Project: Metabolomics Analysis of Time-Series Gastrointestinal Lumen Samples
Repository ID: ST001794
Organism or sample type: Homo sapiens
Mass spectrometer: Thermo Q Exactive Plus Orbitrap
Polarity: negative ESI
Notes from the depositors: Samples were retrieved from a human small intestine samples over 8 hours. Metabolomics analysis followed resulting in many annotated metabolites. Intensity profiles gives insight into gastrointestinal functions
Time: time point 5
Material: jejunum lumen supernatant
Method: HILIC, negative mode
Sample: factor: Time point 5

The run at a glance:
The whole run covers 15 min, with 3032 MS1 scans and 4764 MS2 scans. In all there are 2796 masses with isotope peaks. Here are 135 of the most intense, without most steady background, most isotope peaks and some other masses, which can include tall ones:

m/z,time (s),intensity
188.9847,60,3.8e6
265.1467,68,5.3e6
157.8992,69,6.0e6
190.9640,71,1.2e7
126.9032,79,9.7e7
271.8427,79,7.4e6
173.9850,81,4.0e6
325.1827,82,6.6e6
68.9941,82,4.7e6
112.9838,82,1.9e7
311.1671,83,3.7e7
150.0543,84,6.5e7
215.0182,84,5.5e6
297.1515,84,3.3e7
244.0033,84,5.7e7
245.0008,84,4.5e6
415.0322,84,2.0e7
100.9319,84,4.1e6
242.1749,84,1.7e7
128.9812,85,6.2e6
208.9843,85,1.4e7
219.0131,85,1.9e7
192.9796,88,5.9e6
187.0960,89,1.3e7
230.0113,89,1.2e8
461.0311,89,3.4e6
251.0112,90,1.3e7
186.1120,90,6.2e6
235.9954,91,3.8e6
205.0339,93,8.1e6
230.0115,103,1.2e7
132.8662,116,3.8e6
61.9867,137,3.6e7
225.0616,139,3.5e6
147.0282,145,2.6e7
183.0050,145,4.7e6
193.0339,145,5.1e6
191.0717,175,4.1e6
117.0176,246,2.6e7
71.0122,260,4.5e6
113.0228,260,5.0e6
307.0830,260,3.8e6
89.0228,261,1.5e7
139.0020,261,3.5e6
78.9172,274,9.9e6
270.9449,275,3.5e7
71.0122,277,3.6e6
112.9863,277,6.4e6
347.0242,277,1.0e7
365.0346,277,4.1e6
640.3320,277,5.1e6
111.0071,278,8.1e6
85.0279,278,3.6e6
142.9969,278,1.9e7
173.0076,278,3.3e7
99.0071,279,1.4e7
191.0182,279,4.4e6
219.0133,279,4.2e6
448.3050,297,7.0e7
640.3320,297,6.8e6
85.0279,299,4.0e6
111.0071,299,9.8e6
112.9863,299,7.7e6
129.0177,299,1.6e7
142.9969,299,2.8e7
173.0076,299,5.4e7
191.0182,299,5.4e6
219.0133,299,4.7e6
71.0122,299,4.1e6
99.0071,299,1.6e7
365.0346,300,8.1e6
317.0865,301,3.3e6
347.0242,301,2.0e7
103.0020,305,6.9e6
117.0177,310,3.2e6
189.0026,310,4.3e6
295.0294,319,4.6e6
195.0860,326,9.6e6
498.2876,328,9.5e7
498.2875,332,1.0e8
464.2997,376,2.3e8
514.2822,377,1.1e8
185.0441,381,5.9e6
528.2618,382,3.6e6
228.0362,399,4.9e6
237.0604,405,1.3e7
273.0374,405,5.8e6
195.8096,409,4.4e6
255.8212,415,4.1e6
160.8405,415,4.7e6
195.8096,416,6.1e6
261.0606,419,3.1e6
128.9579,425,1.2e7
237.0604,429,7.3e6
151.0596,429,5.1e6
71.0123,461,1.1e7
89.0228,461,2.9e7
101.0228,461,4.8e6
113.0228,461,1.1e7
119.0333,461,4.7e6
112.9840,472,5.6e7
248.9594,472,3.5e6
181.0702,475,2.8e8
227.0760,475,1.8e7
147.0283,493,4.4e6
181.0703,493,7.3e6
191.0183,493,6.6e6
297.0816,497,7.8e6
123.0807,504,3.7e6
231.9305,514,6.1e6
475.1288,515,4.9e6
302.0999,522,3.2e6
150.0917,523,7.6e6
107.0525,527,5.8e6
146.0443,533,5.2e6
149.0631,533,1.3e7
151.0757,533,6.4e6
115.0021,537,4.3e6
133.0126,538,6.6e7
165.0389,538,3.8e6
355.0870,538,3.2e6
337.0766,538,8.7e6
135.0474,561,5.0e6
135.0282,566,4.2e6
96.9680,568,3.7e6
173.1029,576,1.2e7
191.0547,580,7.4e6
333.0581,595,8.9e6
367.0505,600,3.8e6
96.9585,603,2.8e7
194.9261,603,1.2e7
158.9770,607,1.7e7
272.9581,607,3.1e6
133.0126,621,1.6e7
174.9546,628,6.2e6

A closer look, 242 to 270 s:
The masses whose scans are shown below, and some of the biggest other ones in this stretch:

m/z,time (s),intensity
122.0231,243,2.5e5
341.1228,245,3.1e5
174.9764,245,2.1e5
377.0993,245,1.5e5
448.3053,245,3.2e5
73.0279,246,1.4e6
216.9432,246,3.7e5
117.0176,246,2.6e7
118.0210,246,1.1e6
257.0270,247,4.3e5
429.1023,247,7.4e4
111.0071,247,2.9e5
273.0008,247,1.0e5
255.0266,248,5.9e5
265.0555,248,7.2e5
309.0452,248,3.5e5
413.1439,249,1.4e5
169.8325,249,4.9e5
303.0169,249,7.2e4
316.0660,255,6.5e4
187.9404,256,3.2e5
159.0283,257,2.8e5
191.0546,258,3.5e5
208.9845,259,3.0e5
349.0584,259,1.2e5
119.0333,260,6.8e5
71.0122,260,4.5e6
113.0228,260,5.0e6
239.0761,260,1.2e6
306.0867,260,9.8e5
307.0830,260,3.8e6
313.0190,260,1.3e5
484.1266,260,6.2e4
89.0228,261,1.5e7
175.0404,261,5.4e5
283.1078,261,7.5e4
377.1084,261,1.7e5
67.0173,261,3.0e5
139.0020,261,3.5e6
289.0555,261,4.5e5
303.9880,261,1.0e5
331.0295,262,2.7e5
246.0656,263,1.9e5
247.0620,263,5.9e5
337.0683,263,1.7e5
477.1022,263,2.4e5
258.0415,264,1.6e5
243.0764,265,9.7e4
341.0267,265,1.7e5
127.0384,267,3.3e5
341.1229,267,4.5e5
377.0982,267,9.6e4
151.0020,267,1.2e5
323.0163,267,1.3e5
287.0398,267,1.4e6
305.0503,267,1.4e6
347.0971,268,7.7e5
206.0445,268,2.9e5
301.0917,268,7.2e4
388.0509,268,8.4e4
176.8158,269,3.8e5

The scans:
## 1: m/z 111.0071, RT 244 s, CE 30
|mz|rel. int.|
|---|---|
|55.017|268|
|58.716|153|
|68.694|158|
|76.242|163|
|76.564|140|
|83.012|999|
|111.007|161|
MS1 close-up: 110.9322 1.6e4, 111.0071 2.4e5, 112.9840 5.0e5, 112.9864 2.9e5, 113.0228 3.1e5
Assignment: Likely formula C5H4O3 ([M-H]-, ion C5H3O3-). This scan alone may not settle the call. Confidence 0.92.
Assigned peaks: 55.017 C3H3O- (loss of C2O2) | 83.012 C4H3O2- (loss of CO) | 111.007 C5H3O3- precursor
Ranked candidates for C5H4O3 [M-H]-: 12% 3-hydroxy-2H-pyran-2-one, O=c1occcc1O | 5% 2-hydroxyfuran-3-carbaldehyde, O=Cc1ccoc1O | 5% 5-hydroxyfuran-2-carbaldehyde, O=Cc1ccc(O)o1 | 4% 3-hydroxyfuran-2-carbaldehyde, O=Cc1occc1O | 3% 5-hydroxycyclopent-3-ene-1,2-dione, O=C1C=CC(O)C1=O (in silico) | 71% other

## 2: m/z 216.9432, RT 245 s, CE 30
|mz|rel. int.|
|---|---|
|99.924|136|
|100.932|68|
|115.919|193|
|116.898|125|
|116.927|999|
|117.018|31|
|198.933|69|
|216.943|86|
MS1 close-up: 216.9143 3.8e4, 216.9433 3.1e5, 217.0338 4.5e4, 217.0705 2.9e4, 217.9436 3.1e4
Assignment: Likely inorganic or metal-containing ion. Confidence 0.80.

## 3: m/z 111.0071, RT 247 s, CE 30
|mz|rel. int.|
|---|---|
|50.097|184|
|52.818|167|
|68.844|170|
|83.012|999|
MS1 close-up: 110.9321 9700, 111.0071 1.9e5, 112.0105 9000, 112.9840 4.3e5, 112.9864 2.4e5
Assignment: Likely formula C5H4O3 ([M-H]-, ion C5H3O3-). This scan alone may not settle the call. Confidence 0.92.
Assigned peaks: 83.012 C4H3O2- (loss of CO)
Ranked candidates for C5H4O3 [M-H]-: 12% 3-hydroxy-2H-pyran-2-one, O=c1occcc1O | 5% 2-hydroxyfuran-3-carbaldehyde, O=Cc1ccoc1O | 5% 5-hydroxyfuran-2-carbaldehyde, O=Cc1ccc(O)o1 | 4% 3-hydroxyfuran-2-carbaldehyde, O=Cc1occc1O | 3% 5-hydroxycyclopent-3-ene-1,2-dione, O=C1C=CC(O)C1=O (in silico) | 71% other

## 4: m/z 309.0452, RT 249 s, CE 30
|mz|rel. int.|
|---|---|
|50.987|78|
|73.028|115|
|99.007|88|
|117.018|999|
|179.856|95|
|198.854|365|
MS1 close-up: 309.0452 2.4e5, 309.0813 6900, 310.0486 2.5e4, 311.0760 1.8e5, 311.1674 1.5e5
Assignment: Likely formula C10H14O11 ([M-H]-, ion C10H13O11-). Confidence 0.76.
Assigned peaks: 73.028 C3H5O2- | 99.007 C4H3O3- | 117.018 C4H5O4-

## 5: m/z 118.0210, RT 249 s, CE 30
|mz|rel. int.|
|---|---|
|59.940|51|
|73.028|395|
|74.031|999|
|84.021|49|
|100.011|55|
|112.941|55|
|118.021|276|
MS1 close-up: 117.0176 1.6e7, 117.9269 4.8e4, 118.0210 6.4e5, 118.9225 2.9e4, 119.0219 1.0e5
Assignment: Neutral losses: CO2 to 74.031.

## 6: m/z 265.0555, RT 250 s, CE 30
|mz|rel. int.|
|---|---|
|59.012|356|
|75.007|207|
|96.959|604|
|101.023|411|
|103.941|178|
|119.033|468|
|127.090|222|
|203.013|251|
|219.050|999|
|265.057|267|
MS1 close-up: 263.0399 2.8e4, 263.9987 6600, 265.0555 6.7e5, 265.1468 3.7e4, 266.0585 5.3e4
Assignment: Ion formula probably C9H13O9-. Confidence 0.65.
Assigned peaks: 59.012 C2H3O2- | 75.007 C2H3O3- | 101.023 C4H5O3- | 119.033 C4H7O4- | 219.050 C8H11O7- (loss of CH2O2) | 265.057 C9H13O9- precursor

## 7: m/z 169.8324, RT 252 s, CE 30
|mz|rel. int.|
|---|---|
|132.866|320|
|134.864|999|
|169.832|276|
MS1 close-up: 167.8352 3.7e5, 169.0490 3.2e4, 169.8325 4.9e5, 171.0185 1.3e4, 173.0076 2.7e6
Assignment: Likely inorganic or metal-containing ion. This scan alone may not settle the call. Confidence 0.78.

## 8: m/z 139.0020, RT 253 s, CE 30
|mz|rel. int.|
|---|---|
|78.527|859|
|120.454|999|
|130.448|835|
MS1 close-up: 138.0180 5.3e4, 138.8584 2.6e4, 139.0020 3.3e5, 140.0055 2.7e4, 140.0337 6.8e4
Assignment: Ion formula probably C6H3O4-. This scan alone may not settle the call.

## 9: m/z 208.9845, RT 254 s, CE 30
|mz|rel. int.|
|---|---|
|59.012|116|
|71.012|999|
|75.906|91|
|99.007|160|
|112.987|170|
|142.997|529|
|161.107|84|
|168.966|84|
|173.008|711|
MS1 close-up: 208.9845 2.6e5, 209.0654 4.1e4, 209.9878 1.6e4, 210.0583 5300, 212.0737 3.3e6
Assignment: Likely Dehydroascorbic acid, O=C1OC(C(O)CO)C(=O)C1=O (C6H6O6, [M+Cl]-). Another ion of the same compound would help confirm this. Confidence 0.86.
Assigned peaks: 59.012 C2H3O2- acetate or sugar cross-ring ion | 71.012 C3H3O2- | 99.007 C4H3O3- | 112.987 C4HO4- (*C1OC(=O)C(=O)C1=O) | 142.997 C5H3O5- (*C(O)C1OC(=O)C(=O)C1=O) | 173.008 C6H5O6- (loss of HCl)

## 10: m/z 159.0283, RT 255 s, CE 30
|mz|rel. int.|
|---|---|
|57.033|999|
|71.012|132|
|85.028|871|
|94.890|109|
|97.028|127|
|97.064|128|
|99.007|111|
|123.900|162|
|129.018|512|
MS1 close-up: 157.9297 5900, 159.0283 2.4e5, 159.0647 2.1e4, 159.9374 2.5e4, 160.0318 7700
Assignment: Ion formula probably C6H7O5-. Confidence 0.84.
Assigned peaks: 57.033 C3H5O- | 71.012 C3H3O2- (loss of C3H4O3) | 85.028 C4H5O2- (loss of C2H2O3) | 97.028 C5H5O2- (loss of CH2O3) | 99.007 C4H3O3- (loss of C2H4O2) | 129.018 C5H5O4- (loss of CH2O)

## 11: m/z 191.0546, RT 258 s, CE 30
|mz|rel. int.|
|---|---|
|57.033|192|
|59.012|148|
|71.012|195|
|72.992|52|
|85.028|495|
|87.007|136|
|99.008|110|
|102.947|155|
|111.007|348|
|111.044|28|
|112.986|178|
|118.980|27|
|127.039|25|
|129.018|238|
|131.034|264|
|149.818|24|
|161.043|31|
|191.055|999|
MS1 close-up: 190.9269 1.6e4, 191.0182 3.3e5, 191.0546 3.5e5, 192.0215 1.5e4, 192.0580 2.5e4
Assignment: The ion is C7H11O6-. Confidence 1.00.
Assigned peaks: 57.033 C3H5O- | 59.012 C2H3O2- | 71.012 C3H3O2- | 72.992 C2HO3- | 85.028 C4H5O2- | 87.007 C3H3O3- | 99.008 C4H3O3- (loss of C3H8O3) | 111.007 C5H3O3- | 111.044 C6H7O2- (loss of CH4O4) | 112.986 C4HO4- | 127.039 C6H7O3- (loss of CH2O2 + H2O) | 129.018 C5H5O4- (loss of C2H6O2) | 131.034 C5H7O4- (loss of C2H4O2) | 161.043 C6H9O5- (loss of CH2O) | 191.055 C7H11O6- precursor

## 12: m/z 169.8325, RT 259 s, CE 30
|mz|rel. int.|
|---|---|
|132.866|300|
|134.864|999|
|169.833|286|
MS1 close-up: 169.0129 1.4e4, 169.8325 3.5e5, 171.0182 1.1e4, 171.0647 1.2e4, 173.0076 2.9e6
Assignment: Likely inorganic or metal-containing ion. Confidence 0.65.

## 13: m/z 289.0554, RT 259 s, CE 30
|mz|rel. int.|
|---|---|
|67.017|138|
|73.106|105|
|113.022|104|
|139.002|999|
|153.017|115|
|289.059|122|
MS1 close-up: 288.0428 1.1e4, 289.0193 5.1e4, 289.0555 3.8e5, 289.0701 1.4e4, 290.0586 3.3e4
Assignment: Neutral losses: C6H8O6 to 113.022. Candidate ion formulas, none certain: C11H13O9- 0.76; C12H9N4O5- 0.17. Top candidate: [M-H]- of C11H14O9. Assuming C11H13O9-: fragment formulas: 153.017 C7H5O4-, 113.022 C5H5O3-, 67.017 C4H3O-.

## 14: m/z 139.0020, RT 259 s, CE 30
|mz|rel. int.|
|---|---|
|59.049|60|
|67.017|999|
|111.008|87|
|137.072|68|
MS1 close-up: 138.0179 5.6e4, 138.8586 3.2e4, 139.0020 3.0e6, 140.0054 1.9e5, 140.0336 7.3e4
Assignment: Likely formula C6H4O4 ([M-H]-, ion C6H3O4-). Confidence 0.83.
Assigned peaks: 67.017 C4H3O- (loss of C2O3) | 111.008 C5H3O3- (loss of CO)
Ranked candidates for C6H4O4 [M-H]-: 7% 2-(furan-2-yl)-2-oxoacetic acid, O=C(O)C(=O)c1ccco1 | 5% 2-(furan-3-yl)-2-oxoacetic acid, O=C(O)C(=O)c1ccoc1 | 88% other

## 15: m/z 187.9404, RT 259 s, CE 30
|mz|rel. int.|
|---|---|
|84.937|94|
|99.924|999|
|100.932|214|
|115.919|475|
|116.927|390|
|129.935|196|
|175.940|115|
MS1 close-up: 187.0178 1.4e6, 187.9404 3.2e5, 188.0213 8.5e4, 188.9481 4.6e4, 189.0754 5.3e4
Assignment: Likely inorganic or metal-containing ion. Confidence 0.80.

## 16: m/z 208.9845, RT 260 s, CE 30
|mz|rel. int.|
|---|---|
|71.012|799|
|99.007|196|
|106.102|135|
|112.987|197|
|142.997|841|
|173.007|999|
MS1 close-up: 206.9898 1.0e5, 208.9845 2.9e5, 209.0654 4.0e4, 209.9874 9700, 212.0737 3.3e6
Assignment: Likely Dehydroascorbic acid, O=C1OC(C(O)CO)C(=O)C1=O (C6H6O6, [M+Cl]-). Confidence 0.76.
Assigned peaks: 71.012 C3H3O2- | 99.007 C4H3O3- | 112.987 C4HO4- (*C1OC(=O)C(=O)C1=O) | 142.997 C5H3O5- (*C(O)C1OC(=O)C(=O)C1=O) | 173.007 C6H5O6- (loss of HCl)
Ranked candidates for C6H6O6 [M+Cl]-: 76% Dehydroascorbic acid, O=C1OC(C(O)CO)C(=O)C1=O | 24% other

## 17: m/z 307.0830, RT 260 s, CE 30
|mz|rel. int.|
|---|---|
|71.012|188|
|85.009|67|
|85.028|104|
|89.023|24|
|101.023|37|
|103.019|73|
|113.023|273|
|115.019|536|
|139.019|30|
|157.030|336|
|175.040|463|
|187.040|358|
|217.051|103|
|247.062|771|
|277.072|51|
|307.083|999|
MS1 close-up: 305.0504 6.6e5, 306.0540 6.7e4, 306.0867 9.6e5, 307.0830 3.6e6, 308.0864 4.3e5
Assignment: Ion formula probably C12H19O7S-. This spectrum alone may not be enough to confirm it. Confidence 0.65.
Assigned peaks: 71.012 C3H3O2- | 85.028 C4H5O2- | 101.023 C4H5O3- | 113.023 C5H5O3- | 175.040 C7H11O3S- | 217.051 C9H13O4S- (loss of C3H6O3) | 247.062 C10H15O5S- (loss of C2H4O2) | 277.072 C11H17O6S- (loss of CH2O) | 307.083 C12H19O7S- precursor

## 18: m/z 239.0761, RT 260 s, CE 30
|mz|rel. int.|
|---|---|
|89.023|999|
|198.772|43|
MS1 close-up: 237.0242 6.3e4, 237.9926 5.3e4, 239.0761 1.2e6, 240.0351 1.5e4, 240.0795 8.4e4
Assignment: Ion formula probably C8H15O8-. Confidence 0.81.
Assigned peaks: 89.023 C3H5O3-

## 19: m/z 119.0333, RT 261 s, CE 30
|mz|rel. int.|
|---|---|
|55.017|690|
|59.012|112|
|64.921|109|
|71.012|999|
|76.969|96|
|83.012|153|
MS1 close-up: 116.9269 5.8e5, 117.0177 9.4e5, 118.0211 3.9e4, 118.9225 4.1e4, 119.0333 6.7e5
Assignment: Neutral losses: 2 H2O to 83.012, C2H4O2 to 59.012, CH2O2 + H2O to 55.017. Candidate ion formulas, none certain: C4H7O4- 0.70. Assuming C4H7O4-: assigned product ions: 83.012 C4H3O2-, 71.012 C3H3O2-, 59.012 C2H3O2-, 55.017 C3H3O-.

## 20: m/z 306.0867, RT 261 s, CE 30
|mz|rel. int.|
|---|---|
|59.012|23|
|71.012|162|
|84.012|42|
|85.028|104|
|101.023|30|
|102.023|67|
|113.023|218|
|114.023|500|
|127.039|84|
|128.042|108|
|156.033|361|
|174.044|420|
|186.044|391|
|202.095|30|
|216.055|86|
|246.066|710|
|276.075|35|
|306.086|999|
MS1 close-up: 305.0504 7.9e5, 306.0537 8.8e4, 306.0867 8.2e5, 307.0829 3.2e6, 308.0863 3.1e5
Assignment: Neutral losses: C2H4O2 to 246.066, C5H8O4 to 174.044. Low-mass fragments fit 71.012 C3H3O2-.

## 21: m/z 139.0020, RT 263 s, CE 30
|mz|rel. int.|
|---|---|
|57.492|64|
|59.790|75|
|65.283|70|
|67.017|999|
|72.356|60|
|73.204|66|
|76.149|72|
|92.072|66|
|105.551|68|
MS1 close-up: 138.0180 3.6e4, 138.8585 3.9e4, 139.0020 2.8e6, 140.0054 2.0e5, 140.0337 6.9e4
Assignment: Likely formula C6H4O4 ([M-H]-, ion C6H3O4-). This scan alone may not settle the call. Confidence 0.77.
Assigned peaks: 67.017 C4H3O- (loss of C2O3)

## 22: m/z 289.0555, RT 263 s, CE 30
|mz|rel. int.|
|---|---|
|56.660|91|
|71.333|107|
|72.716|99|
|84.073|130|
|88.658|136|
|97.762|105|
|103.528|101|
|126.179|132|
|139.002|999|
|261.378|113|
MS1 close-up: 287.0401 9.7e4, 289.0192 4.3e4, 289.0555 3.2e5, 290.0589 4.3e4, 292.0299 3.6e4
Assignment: The ion is C11H13O9-. Another ion of the same compound would help confirm this. Confidence 0.97.

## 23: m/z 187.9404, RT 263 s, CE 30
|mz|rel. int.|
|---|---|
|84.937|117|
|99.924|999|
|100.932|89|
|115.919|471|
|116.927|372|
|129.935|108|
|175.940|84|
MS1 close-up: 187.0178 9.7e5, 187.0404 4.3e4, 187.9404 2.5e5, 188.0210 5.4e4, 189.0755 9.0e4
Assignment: Likely inorganic or metal-containing ion. Confidence 0.80.

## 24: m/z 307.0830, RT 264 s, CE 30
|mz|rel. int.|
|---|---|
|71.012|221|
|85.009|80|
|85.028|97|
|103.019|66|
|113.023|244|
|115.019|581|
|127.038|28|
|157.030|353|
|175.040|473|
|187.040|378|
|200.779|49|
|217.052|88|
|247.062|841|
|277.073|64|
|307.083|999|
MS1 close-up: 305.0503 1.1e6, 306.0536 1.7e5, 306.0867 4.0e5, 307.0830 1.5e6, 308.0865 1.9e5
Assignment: Ion formula probably C12H19O7S-. This spectrum alone may not be enough to confirm it. Confidence 0.63.
Assigned peaks: 71.012 C3H3O2- | 85.028 C4H5O2- | 113.023 C5H5O3- | 175.040 C7H11O3S- | 187.040 C8H11O3S- | 217.052 C9H13O4S- (loss of C3H6O3) | 247.062 C10H15O5S- (loss of C2H4O2) | 277.073 C11H17O6S- (loss of CH2O) | 307.083 C12H19O7S- precursor

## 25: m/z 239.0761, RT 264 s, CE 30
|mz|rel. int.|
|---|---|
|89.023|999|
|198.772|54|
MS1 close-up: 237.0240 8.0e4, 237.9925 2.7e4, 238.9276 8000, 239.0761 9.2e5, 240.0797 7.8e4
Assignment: Ion formula probably C8H15O8-. Confidence 0.81.
Assigned peaks: 89.023 C3H5O3-

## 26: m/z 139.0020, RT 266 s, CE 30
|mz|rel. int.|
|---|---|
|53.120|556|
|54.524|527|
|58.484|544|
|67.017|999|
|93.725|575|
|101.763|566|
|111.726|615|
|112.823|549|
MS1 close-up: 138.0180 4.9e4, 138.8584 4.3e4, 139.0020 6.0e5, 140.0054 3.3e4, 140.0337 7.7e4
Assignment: Ion formula probably C6H3O4-. This scan alone may not settle the call.

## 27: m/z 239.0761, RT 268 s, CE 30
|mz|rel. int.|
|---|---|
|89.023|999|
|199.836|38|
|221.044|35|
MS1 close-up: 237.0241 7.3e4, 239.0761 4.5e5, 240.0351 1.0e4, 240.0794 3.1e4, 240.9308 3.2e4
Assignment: Ion formula probably C8H15O8-. Confidence 0.69.
Assigned peaks: 89.023 C3H5O3-

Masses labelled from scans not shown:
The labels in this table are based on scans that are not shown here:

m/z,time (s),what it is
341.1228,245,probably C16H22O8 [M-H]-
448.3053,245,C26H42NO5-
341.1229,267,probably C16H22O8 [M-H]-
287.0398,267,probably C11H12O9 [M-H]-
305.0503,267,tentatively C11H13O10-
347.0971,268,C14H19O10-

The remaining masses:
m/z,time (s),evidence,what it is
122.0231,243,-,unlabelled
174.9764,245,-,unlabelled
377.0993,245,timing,probably [M+Cl]- of the molecule that gives 341.1228 (C16H22O8)
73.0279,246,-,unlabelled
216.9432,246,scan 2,probably an inorganic or metal-containing ion
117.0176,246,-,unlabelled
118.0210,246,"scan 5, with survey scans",probably an isotope peak of 117.0176
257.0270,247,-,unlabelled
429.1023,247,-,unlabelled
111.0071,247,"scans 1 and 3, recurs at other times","probably C5H4O3 [M-H]- (perhaps background, or a peak's tail)"
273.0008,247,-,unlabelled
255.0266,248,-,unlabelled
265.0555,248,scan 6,tentatively C9H13O9-
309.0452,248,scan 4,probably C10H14O11 [M-H]-
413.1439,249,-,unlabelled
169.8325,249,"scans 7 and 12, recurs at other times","probably an inorganic or metal-containing ion (perhaps background, or a peak's tail)"
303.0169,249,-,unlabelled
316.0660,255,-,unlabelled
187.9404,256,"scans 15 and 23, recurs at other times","probably an inorganic or metal-containing ion (perhaps background, or a peak's tail)"
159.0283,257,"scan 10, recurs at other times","tentatively C6H7O5- (perhaps background, or a peak's tail)"
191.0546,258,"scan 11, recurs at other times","C7H11O6- (perhaps background, or a peak's tail)"
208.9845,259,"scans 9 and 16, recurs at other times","likely Dehydroascorbic acid, C6H6O6 [M+Cl]- (perhaps background, or a peak's tail)"
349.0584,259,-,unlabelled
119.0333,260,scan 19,unlabelled
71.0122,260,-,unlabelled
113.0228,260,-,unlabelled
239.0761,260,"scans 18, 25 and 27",tentatively C8H15O8-
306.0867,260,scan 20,unlabelled
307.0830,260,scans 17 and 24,tentatively C12H19O7S-
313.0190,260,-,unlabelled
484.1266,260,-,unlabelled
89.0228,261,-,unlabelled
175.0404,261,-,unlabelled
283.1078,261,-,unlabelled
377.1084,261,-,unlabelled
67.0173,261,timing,probably an in-source fragment of the molecule that gives 289.0555 (C11H13O9-)
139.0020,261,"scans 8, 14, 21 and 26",probably C6H4O4 [M-H]-
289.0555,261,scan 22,probably C11H13O9-
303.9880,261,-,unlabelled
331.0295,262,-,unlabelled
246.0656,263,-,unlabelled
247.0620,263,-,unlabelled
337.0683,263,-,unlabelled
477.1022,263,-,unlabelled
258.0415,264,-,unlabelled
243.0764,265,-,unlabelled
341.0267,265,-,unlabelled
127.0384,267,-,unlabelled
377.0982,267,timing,probably [M+Cl]- of the molecule that gives 341.1229 (C16H22O8)
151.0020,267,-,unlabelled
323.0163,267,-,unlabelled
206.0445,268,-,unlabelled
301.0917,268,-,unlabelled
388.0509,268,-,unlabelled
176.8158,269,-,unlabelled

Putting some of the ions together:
- At 245 s, 2 masses probably come from one molecule, C16H22O8: 341.1228 [M-H]- and 377.0993 [M+Cl]-.
- At 267 s, 2 masses probably come from one molecule, C16H22O8: 341.1229 [M-H]- and 377.0982 [M+Cl]-.